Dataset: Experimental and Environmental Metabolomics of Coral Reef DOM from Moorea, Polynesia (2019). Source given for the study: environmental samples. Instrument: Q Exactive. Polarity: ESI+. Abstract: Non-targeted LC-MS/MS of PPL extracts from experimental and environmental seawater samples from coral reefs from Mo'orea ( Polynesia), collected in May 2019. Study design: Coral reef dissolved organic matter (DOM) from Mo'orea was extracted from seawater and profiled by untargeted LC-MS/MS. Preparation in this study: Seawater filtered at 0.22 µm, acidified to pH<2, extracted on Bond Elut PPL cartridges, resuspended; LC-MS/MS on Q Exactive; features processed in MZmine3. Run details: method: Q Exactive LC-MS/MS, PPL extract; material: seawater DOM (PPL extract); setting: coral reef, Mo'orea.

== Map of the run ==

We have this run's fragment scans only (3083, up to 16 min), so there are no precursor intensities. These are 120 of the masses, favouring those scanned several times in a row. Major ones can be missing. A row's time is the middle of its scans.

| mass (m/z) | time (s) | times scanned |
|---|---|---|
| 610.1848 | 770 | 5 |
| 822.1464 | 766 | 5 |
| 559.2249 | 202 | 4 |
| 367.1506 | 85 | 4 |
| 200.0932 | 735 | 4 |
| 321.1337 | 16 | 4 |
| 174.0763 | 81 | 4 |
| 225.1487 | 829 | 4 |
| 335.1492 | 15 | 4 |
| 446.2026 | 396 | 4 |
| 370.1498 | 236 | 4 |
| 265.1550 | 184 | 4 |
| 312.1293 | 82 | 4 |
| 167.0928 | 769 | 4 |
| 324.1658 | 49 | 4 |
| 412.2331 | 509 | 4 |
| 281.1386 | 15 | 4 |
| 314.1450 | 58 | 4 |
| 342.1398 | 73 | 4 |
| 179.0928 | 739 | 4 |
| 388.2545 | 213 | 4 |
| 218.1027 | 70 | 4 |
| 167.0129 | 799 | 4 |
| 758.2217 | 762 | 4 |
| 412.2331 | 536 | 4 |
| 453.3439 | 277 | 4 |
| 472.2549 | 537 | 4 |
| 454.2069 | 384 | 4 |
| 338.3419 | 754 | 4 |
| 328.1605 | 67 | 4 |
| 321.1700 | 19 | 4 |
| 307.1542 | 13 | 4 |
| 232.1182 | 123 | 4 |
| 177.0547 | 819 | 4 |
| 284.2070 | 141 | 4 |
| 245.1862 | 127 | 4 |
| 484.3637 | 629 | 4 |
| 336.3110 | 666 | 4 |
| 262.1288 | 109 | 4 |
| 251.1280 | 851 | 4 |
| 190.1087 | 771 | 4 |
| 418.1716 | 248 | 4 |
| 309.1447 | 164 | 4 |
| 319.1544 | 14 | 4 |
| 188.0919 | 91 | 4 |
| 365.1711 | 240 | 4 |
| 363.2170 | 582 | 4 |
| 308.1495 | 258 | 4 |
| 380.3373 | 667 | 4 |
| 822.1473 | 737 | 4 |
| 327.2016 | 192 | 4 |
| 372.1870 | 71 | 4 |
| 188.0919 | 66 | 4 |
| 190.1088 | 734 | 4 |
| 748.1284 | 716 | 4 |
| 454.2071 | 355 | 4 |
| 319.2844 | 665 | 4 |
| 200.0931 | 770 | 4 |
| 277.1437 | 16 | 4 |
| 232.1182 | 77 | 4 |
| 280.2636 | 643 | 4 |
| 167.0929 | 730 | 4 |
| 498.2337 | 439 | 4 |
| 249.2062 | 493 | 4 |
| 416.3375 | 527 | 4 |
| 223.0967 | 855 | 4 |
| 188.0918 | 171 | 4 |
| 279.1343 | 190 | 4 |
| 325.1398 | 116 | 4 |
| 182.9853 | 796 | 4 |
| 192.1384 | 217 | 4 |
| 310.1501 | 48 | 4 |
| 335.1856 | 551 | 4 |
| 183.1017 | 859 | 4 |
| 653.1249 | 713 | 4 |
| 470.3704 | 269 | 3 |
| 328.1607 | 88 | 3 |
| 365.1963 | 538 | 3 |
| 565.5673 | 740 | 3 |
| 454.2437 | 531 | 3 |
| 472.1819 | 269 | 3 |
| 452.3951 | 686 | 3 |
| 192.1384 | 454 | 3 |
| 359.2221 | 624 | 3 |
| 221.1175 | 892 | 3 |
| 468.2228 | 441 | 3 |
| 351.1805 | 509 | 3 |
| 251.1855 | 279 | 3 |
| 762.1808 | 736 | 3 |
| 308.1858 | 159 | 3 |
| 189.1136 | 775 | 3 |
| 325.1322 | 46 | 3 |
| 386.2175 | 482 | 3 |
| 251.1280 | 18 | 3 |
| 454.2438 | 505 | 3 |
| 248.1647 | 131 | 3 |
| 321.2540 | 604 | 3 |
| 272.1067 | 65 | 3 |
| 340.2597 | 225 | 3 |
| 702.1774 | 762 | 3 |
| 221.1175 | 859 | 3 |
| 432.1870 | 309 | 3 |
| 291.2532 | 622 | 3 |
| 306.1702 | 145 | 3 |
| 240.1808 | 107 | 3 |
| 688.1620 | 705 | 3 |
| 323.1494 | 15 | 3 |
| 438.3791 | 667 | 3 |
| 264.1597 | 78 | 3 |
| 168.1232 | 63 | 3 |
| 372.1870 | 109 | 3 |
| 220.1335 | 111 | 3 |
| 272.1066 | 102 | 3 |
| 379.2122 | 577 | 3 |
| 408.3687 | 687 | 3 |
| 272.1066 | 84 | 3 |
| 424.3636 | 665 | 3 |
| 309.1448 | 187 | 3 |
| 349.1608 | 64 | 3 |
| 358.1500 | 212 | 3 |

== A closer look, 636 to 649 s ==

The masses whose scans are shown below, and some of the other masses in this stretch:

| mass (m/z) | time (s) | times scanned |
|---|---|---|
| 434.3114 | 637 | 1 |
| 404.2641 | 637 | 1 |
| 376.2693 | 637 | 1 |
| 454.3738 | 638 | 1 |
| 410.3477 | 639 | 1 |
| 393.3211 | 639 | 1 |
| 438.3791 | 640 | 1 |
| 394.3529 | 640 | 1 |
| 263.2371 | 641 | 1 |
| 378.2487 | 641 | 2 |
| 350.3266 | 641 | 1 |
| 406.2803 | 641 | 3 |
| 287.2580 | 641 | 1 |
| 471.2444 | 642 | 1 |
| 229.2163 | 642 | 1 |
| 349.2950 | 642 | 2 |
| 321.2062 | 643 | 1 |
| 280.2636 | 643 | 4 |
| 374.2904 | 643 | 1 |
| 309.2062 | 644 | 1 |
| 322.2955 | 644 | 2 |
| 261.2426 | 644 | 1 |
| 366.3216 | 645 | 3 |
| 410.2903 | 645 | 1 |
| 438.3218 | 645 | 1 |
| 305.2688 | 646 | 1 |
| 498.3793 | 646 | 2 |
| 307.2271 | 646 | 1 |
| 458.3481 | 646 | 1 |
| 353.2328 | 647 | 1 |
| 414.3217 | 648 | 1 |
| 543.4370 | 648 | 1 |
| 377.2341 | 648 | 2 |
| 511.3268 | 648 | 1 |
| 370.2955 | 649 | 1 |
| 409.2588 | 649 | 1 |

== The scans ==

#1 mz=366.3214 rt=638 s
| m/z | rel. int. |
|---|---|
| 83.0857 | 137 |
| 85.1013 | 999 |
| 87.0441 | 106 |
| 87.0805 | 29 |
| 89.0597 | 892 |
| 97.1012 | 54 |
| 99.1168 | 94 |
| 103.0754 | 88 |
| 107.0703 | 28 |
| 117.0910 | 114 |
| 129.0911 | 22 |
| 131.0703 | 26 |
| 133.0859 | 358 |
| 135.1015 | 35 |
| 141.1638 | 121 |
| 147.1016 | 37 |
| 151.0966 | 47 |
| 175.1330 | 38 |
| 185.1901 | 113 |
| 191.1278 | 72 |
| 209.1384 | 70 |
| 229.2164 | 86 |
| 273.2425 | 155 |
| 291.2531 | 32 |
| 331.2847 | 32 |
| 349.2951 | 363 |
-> Fragments: 349.2951 C19H41O5+, 273.2425 C16H33O3+, 141.1638 C10H21+, 117.0910 C6H13O2+, 85.1013 C6H13+, 83.0857 C6H11+. Ion C19H44NO5+, likely [M+NH4]+ of C19H40O5; structure open.

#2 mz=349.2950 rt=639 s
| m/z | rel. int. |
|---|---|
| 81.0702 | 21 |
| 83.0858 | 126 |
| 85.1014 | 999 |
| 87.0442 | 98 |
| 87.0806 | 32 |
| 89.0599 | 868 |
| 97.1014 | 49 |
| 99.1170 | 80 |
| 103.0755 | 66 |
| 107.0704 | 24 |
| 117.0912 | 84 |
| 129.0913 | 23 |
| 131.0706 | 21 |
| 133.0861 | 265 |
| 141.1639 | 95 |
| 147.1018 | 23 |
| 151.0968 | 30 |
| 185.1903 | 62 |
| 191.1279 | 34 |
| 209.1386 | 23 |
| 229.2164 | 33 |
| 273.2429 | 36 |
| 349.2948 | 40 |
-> Elutes with scan 1, and together they fit one molecule, C19H40O5, as [M+NH4]+ there and [M+H]+ here. So this ion is probably C19H41O5+.
Structure candidates for C19H40O5 [M+H]+, most likely first: CCCCCCCCCCOCCOCCOCCOCC(C)O (in silico) (0.08); CCCCCCCCCCOCC(C)OCCOCCOCCO (in silico) (0.03); CCCCCCCCCCOCCOCCOCCOCCCO (in silico) (0.03); none of these (0.86)

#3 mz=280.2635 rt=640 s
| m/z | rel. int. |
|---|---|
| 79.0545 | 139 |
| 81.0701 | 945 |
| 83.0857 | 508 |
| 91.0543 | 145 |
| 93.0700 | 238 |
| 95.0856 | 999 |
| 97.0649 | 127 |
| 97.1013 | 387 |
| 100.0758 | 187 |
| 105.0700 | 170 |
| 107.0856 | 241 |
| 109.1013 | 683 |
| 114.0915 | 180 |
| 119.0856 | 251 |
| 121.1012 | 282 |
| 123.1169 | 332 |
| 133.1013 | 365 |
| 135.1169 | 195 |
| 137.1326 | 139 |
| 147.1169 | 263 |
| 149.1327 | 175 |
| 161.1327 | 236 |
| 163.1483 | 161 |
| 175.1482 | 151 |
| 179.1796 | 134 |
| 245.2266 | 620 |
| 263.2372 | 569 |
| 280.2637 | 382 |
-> Peaks explained: 109.1013 C8H13+, 95.0856 C7H11+, 81.0701 C6H9+. The ion is C18H34NO+. Likely class: Fatty Acyls.

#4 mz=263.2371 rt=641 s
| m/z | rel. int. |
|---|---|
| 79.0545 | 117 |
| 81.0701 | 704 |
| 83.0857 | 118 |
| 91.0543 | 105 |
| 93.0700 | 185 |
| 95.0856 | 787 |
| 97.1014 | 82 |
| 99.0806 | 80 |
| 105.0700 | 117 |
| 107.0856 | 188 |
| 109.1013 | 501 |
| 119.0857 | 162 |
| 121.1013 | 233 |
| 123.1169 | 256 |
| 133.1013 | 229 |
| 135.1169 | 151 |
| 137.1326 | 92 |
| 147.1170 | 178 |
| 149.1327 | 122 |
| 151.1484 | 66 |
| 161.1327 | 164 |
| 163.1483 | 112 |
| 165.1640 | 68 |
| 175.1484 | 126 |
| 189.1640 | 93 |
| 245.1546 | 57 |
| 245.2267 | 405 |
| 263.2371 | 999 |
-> Fragment formulas: 245.2267 C18H29+, 109.1013 C8H13+, 95.0856 C7H11+, 81.0701 C6H9+. The ion is C18H31O+.

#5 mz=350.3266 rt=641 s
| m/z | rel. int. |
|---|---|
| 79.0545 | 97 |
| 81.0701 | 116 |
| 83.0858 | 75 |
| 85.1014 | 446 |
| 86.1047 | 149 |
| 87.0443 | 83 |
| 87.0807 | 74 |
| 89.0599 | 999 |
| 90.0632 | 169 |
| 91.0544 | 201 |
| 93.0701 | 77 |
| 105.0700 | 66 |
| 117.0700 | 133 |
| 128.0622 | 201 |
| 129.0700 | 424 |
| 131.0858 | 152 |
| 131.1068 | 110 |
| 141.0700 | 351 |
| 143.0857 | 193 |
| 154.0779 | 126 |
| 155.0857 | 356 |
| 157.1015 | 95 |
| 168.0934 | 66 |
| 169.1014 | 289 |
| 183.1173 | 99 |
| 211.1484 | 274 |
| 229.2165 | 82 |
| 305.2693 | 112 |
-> The ion is C19H44NO4+. A better scan would help confirm this.

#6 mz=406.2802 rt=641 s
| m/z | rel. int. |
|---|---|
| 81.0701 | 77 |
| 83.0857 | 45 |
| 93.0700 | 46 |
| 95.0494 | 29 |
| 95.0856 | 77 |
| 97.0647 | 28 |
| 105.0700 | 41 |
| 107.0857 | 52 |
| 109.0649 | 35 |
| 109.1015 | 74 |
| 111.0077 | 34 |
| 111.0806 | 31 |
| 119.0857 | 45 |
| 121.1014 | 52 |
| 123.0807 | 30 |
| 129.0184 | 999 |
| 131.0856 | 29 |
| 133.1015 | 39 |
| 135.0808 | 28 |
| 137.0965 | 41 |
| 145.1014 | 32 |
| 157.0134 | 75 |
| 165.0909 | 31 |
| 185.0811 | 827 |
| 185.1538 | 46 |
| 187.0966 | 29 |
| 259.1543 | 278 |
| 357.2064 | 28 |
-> Ion C20H40NO7+, likely [M+NH4]+ of C20H36O7; structure open.
Structure candidates for C20H36O7 [M+NH4]+, most likely first: CCCCCCOC(=O)C(O)(CC(=O)OCCCC)CC(=O)OCCCC (0.28); CCCCCCOC(=O)CC(O)(CC(=O)OCCCC)C(=O)OCCCC (in silico) (0.15); tributyl 2-ethoxypropane-1,2,3-tricarboxylate, CCCCOC(=O)CC(CC(=O)OCCCC)(OCC)C(=O)OCCCC (0.04); none of these (0.53)

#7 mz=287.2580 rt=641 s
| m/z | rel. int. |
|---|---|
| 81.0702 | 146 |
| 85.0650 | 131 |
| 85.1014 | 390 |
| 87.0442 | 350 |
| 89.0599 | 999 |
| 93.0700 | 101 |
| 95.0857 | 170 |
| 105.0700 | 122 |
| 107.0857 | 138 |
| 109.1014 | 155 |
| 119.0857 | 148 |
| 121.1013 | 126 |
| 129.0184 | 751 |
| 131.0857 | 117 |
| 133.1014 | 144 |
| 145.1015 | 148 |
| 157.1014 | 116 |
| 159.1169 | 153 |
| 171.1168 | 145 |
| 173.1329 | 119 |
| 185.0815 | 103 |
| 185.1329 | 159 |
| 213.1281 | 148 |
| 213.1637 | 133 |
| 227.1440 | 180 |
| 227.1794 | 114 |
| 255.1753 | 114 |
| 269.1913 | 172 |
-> Fragment formulas: 87.0442 C4H7O2+, 85.1014 C6H13+. Ion formula probably C17H35O3+.

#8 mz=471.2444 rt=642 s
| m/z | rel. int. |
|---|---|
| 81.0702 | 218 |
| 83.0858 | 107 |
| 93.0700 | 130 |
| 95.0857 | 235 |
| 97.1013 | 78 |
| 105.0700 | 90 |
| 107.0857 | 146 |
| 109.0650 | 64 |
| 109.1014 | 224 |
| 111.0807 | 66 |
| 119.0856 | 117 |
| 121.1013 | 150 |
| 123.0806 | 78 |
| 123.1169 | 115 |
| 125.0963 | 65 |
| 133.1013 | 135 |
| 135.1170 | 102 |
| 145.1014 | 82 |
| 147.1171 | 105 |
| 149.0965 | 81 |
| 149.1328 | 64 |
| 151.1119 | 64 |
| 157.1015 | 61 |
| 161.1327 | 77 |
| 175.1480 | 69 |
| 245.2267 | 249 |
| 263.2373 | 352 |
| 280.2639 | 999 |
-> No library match. Formula: undetermined. Small ions: 121.1013 C9H13+, 109.1014 C8H13+, 107.0857 C8H11+, 95.0857 C7H11+, 81.0702 C6H9+.

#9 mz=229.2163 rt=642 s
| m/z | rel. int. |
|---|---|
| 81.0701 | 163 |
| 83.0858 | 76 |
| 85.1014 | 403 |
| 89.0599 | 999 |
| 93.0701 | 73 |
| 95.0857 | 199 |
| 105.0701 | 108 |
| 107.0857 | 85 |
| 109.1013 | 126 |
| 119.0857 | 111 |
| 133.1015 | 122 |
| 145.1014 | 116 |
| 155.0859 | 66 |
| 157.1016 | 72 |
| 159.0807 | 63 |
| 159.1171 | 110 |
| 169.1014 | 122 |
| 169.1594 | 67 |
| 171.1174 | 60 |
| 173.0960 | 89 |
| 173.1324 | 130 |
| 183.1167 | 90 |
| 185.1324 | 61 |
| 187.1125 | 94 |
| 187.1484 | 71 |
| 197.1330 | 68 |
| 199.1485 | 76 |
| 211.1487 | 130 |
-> Assigned product ions: 95.0857 C7H11+, 85.1014 C6H13+. Ion C14H29O2+, likely [M+H]+ of C14H28O2; structure open. Likely class: Fatty Acyls.
Structure candidates for C14H28O2 [M+H]+, most likely first: Decyl butyrate, CCCCCCCCCCOC(=O)CCC (0.09); Decyl isobutyrate, CCCCCCCCCCOC(=O)C(C)C (0.07); none of these (0.84)

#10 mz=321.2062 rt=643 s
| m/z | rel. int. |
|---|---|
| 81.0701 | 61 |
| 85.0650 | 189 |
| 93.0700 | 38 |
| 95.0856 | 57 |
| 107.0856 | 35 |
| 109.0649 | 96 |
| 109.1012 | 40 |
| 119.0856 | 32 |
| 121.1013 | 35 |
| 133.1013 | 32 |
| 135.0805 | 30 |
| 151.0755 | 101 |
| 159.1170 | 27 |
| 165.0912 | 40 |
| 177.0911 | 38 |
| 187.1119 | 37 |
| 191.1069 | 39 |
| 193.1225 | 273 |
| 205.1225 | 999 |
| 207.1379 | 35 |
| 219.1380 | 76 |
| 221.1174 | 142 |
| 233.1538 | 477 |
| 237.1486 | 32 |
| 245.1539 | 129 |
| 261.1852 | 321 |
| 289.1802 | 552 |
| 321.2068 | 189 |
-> The ion is C19H29O4+.

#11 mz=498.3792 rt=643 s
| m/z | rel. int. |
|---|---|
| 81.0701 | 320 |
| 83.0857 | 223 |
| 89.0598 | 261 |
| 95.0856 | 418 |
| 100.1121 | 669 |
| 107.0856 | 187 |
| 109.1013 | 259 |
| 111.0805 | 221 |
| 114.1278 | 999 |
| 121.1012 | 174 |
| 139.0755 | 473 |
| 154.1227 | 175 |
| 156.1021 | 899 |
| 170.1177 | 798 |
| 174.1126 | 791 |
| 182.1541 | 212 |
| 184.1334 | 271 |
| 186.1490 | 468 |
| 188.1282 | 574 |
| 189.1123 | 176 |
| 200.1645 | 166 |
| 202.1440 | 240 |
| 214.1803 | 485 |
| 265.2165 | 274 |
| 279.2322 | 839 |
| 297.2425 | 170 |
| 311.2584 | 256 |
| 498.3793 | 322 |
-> Peaks explained: 279.2322 C18H31O2+, 174.1126 C8H16NO3+, 170.1177 C9H16NO2+, 156.1021 C8H14NO2+, 114.1278 C7H16N+, 100.1121 C6H14N+. Ion formula probably C28H52NO6+.

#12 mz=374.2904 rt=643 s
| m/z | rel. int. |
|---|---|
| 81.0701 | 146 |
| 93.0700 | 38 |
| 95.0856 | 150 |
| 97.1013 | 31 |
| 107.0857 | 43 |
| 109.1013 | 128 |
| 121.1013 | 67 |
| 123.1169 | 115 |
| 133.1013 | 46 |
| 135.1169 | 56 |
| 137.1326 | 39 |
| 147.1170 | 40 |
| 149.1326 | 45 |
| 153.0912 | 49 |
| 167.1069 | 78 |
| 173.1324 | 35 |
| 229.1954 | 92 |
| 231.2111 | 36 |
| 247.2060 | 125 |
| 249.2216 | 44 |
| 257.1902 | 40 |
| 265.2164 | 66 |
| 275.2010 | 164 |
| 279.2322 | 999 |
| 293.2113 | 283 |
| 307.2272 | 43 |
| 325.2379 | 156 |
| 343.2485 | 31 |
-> Assigned ions: 293.2113 C18H29O3+, 279.2322 C18H31O2+, 275.2010 C18H27O2+. Ion C20H40NO5+, likely [M+NH4]+ of C20H36O5; structure open.

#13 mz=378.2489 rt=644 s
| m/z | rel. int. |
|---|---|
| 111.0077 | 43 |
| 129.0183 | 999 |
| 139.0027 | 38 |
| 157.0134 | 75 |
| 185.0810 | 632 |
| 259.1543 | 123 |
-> Fragment formulas: 185.0810 C9H13O4+, 129.0183 C5H5O4+. Putatively Tributyl citrate (C18H32O7, [M+NH4]+): O(CCCC)C(=O)CC(O)(CC(=O)OCCCC)C(=O)OCCCC

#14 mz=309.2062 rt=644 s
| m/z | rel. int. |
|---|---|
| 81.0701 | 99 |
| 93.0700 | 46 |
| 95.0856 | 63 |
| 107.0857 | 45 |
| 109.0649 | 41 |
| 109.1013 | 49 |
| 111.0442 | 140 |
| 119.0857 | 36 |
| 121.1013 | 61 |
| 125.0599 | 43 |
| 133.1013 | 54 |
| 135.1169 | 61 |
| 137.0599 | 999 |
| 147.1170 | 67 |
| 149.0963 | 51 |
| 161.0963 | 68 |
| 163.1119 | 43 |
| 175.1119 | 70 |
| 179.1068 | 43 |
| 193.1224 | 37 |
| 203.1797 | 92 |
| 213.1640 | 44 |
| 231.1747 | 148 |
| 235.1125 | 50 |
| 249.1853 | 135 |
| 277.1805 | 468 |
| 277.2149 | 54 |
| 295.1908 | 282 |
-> Peaks explained: 277.1805 C17H25O3+, 137.0599 C8H9O2+. Ion C18H29O4+, likely [M+H]+ of C18H28O4; structure open.

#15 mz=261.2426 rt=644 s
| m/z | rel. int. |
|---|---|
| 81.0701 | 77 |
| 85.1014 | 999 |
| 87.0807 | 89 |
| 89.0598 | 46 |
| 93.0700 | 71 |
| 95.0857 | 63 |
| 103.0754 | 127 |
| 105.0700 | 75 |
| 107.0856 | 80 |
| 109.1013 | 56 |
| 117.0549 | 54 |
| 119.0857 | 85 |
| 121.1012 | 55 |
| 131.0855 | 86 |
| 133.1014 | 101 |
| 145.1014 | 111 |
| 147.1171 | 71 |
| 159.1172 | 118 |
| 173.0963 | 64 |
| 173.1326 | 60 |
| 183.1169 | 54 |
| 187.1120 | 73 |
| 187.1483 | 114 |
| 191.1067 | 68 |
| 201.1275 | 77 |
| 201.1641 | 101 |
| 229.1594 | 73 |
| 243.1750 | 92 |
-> Ion formula probably C15H33O3+.

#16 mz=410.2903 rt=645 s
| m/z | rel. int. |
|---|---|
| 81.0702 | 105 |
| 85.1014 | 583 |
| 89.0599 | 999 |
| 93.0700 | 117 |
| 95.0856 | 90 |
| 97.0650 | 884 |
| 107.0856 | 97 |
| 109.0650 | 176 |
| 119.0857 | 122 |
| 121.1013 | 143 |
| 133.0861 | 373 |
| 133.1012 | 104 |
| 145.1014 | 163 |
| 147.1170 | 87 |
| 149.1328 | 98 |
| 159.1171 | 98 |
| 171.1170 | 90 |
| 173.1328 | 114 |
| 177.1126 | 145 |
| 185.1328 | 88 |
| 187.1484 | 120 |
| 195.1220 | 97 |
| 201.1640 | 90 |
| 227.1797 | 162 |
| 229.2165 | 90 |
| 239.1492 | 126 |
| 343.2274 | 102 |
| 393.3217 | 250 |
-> Fragments: 109.0650 C7H9O+, 97.0650 C6H9O+, 85.1014 C6H13+. Ion formula probably C23H40NO5+.

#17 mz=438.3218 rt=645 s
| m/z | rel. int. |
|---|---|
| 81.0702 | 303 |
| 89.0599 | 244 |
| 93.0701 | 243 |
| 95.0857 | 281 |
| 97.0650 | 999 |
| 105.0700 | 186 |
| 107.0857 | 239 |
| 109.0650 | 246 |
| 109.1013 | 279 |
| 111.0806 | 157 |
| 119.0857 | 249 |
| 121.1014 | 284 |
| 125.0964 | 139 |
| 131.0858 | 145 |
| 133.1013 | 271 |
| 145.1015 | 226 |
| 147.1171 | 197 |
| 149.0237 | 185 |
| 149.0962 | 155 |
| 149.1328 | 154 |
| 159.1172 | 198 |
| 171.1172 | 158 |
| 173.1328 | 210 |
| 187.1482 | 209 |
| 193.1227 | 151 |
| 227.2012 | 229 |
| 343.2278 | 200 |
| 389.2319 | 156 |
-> Peaks explained: 121.1014 C9H13+, 97.0650 C6H9O+, 95.0857 C7H11+, 81.0702 C6H9+. The ion is C25H44NO5+.

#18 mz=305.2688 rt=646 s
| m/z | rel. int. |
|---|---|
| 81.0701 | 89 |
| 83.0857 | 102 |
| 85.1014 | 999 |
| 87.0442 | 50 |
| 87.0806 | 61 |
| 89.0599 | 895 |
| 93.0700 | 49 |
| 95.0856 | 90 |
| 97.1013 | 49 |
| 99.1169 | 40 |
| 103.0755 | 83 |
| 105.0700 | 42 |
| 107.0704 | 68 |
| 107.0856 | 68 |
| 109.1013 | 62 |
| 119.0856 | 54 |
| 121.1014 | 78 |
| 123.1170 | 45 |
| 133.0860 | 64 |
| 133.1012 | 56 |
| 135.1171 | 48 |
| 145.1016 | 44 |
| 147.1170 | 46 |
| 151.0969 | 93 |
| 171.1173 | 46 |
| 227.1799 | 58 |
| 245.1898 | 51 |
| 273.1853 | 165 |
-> Fragments: 151.0969 C6H15O4+, 85.1014 C6H13+, 83.0857 C6H11+. Ion C17H37O4+, likely [M+H]+ of C17H36O4; structure open. Likely class: Organooxygen compounds.

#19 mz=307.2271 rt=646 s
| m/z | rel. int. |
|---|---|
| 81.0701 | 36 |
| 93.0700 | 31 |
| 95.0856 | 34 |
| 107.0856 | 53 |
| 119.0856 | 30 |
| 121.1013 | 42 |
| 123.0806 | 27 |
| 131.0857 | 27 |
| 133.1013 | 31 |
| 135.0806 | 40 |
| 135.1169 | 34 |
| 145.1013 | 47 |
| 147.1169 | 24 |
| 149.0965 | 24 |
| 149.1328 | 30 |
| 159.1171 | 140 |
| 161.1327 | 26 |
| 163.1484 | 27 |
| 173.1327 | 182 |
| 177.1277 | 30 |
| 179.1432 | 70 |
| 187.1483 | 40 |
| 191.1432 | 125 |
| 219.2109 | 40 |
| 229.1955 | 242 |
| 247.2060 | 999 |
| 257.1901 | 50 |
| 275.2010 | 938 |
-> Fragment formulas: 275.2010 C18H27O2+, 247.2060 C17H27O+, 229.1955 C17H25+, 191.1432 C13H19O+, 173.1327 C13H17+, 159.1171 C12H15+. Ion C19H31O3+, likely [M+H]+ of C19H30O3; structure open.

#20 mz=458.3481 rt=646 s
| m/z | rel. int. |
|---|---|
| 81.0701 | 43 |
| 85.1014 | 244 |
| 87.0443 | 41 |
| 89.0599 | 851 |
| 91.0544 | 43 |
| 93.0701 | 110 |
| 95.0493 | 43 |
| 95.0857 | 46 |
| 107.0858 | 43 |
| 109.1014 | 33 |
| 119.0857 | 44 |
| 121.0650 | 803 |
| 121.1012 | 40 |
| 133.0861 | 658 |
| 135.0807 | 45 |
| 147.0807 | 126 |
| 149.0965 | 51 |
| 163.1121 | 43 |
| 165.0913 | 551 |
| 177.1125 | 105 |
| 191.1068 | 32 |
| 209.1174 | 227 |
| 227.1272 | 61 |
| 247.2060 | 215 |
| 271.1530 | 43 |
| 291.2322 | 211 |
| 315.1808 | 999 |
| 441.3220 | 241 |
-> Assigned ions: 315.1808 C16H27O6+, 121.0650 C8H9O+. Ion C25H48NO6+, likely [M+NH4]+ of C25H44O6; structure open.
Structure candidates for C25H44O6 [M+NH4]+, most likely first: CCCCCCC(C)(C)c1ccc(OCCOCCOCCOCCOCCO)cc1 (0.28); CCCCCCCCCc1ccc(OCCOCCOCCOCCOCCO)cc1 (0.14); none of these (0.58)

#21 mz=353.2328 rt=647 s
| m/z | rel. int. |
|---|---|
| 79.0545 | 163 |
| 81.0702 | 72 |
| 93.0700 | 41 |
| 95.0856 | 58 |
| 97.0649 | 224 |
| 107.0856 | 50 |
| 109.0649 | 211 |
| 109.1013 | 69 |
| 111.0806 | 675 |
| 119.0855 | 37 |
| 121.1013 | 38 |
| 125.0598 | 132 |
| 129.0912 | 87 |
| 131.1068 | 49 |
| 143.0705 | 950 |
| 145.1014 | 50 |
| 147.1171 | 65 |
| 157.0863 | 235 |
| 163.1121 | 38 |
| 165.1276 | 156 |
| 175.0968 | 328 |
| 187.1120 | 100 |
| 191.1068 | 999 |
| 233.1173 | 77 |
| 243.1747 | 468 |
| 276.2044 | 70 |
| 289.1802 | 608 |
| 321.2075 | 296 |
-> Peaks explained: 289.1802 C18H25O3+, 243.1747 C17H23O+, 191.1068 C12H15O2+, 175.0968 C8H15O4+, 143.0705 C7H11O3+, 111.0806 C7H11O+. Ion formula probably C20H33O5+.
Structure candidates for C20H32O5 [M+H]+, most likely first: CC(C)=CCC(=O)C(C)CCCC1(C)OCC2(CC(=O)O)CCC1O2 (0.07); diacarperoxide A, COC(=O)C(C)C1CCC(C)(CCC2=C(C)C(=O)CCC2(C)C)OO1 (0.07); Neorustmicin C, CCC1OC(=O)C(C)C(O)C(C)=CC(=O)CC(C)C(O)C(C)=CC1C (0.04); none of these (0.82)

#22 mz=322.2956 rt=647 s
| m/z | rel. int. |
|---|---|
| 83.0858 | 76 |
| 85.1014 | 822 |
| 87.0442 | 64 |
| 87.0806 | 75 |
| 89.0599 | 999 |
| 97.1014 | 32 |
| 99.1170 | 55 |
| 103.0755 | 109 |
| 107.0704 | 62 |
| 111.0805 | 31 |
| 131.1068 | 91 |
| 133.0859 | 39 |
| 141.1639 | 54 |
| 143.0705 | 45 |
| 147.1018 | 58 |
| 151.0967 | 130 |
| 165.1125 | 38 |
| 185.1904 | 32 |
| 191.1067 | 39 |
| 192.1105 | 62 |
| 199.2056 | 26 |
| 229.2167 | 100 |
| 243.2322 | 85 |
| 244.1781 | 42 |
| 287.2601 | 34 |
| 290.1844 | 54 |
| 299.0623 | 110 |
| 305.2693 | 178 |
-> Comes out with scan 18, and the two masses fit one molecule, C17H36O4, as [M+H]+ there and [M+NH4]+ here. That would make the ion C17H40NO4+.
Structure candidates for C17H36O4 [M+NH4]+, most likely first: CCCCCCCCCCOCCOCCOCC(C)O (in silico) (0.16); none of these (0.84)

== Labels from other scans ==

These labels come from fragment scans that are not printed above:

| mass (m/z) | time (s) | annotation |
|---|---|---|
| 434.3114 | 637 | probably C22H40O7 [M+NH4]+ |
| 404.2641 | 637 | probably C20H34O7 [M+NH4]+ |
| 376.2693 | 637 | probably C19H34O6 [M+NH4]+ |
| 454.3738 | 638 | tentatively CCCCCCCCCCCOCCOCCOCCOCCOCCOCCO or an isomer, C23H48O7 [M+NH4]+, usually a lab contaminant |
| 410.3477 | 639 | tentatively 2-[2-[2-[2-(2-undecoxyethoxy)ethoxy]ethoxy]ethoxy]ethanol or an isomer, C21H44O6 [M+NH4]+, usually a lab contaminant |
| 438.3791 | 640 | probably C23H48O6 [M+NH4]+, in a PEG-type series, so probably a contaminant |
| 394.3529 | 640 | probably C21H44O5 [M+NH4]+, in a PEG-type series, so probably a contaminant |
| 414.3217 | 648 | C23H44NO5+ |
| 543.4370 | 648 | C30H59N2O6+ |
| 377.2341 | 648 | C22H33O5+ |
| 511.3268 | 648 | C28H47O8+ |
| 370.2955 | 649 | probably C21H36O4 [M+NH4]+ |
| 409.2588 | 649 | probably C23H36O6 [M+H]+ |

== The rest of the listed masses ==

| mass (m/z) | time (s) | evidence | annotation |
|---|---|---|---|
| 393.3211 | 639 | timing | probably [M+H]+ of the molecule that gives 410.3477 (C21H44O6), usually a lab contaminant |
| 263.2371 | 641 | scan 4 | C18H31O+ |
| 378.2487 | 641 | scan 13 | putatively Tributyl citrate, C18H32O7 [M+NH4]+, usually a lab contaminant |
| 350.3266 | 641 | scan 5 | probably C19H44NO4+, in a PEG-type series, so probably a contaminant |
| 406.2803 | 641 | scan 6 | probably C20H36O7 [M+NH4]+ |
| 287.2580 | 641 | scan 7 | tentatively C17H35O3+ |
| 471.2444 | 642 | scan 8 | not assigned |
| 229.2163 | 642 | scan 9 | probably C14H28O2 [M+H]+ |
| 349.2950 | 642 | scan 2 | probably C19H40O5 [M+H]+ |
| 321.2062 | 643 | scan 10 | C19H29O4+ |
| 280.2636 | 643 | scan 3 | C18H34NO+ |
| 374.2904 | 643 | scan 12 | probably C20H36O5 [M+NH4]+ |
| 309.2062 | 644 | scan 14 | probably C18H28O4 [M+H]+ |
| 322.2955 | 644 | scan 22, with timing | probably [M+NH4]+ of the molecule that gives 305.2688 (C17H36O4) |
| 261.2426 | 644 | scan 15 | tentatively C15H33O3+ |
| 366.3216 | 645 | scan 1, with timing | probably [M+NH4]+ of the molecule that gives 349.2950 (C19H40O5) |
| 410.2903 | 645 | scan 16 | tentatively C23H40NO5+ |
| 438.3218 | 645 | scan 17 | C25H44NO5+ |
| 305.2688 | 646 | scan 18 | probably C17H36O4 [M+H]+ |
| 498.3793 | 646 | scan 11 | tentatively C28H52NO6+ |
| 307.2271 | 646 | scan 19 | probably C19H30O3 [M+H]+ |
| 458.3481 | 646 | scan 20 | probably C25H44O6 [M+NH4]+ |
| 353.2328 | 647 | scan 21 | tentatively C20H33O5+ |

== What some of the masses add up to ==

- At 639 s, 2 masses probably come from one molecule, tentatively 2-[2-[2-[2-(2-undecoxyethoxy)ethoxy]ethoxy]ethoxy]ethanol or an isomer (C21H44O6), usually a lab contaminant: 410.3477 [M+NH4]+ and 393.3211 [M+H]+.
- At 642 s, 2 masses probably come from one molecule, C19H40O5: 349.2950 [M+H]+ and 366.3216 [M+NH4]+.
- At 646 s, 2 masses probably come from one molecule, C17H36O4: 305.2688 [M+H]+ and 322.2955 [M+NH4]+.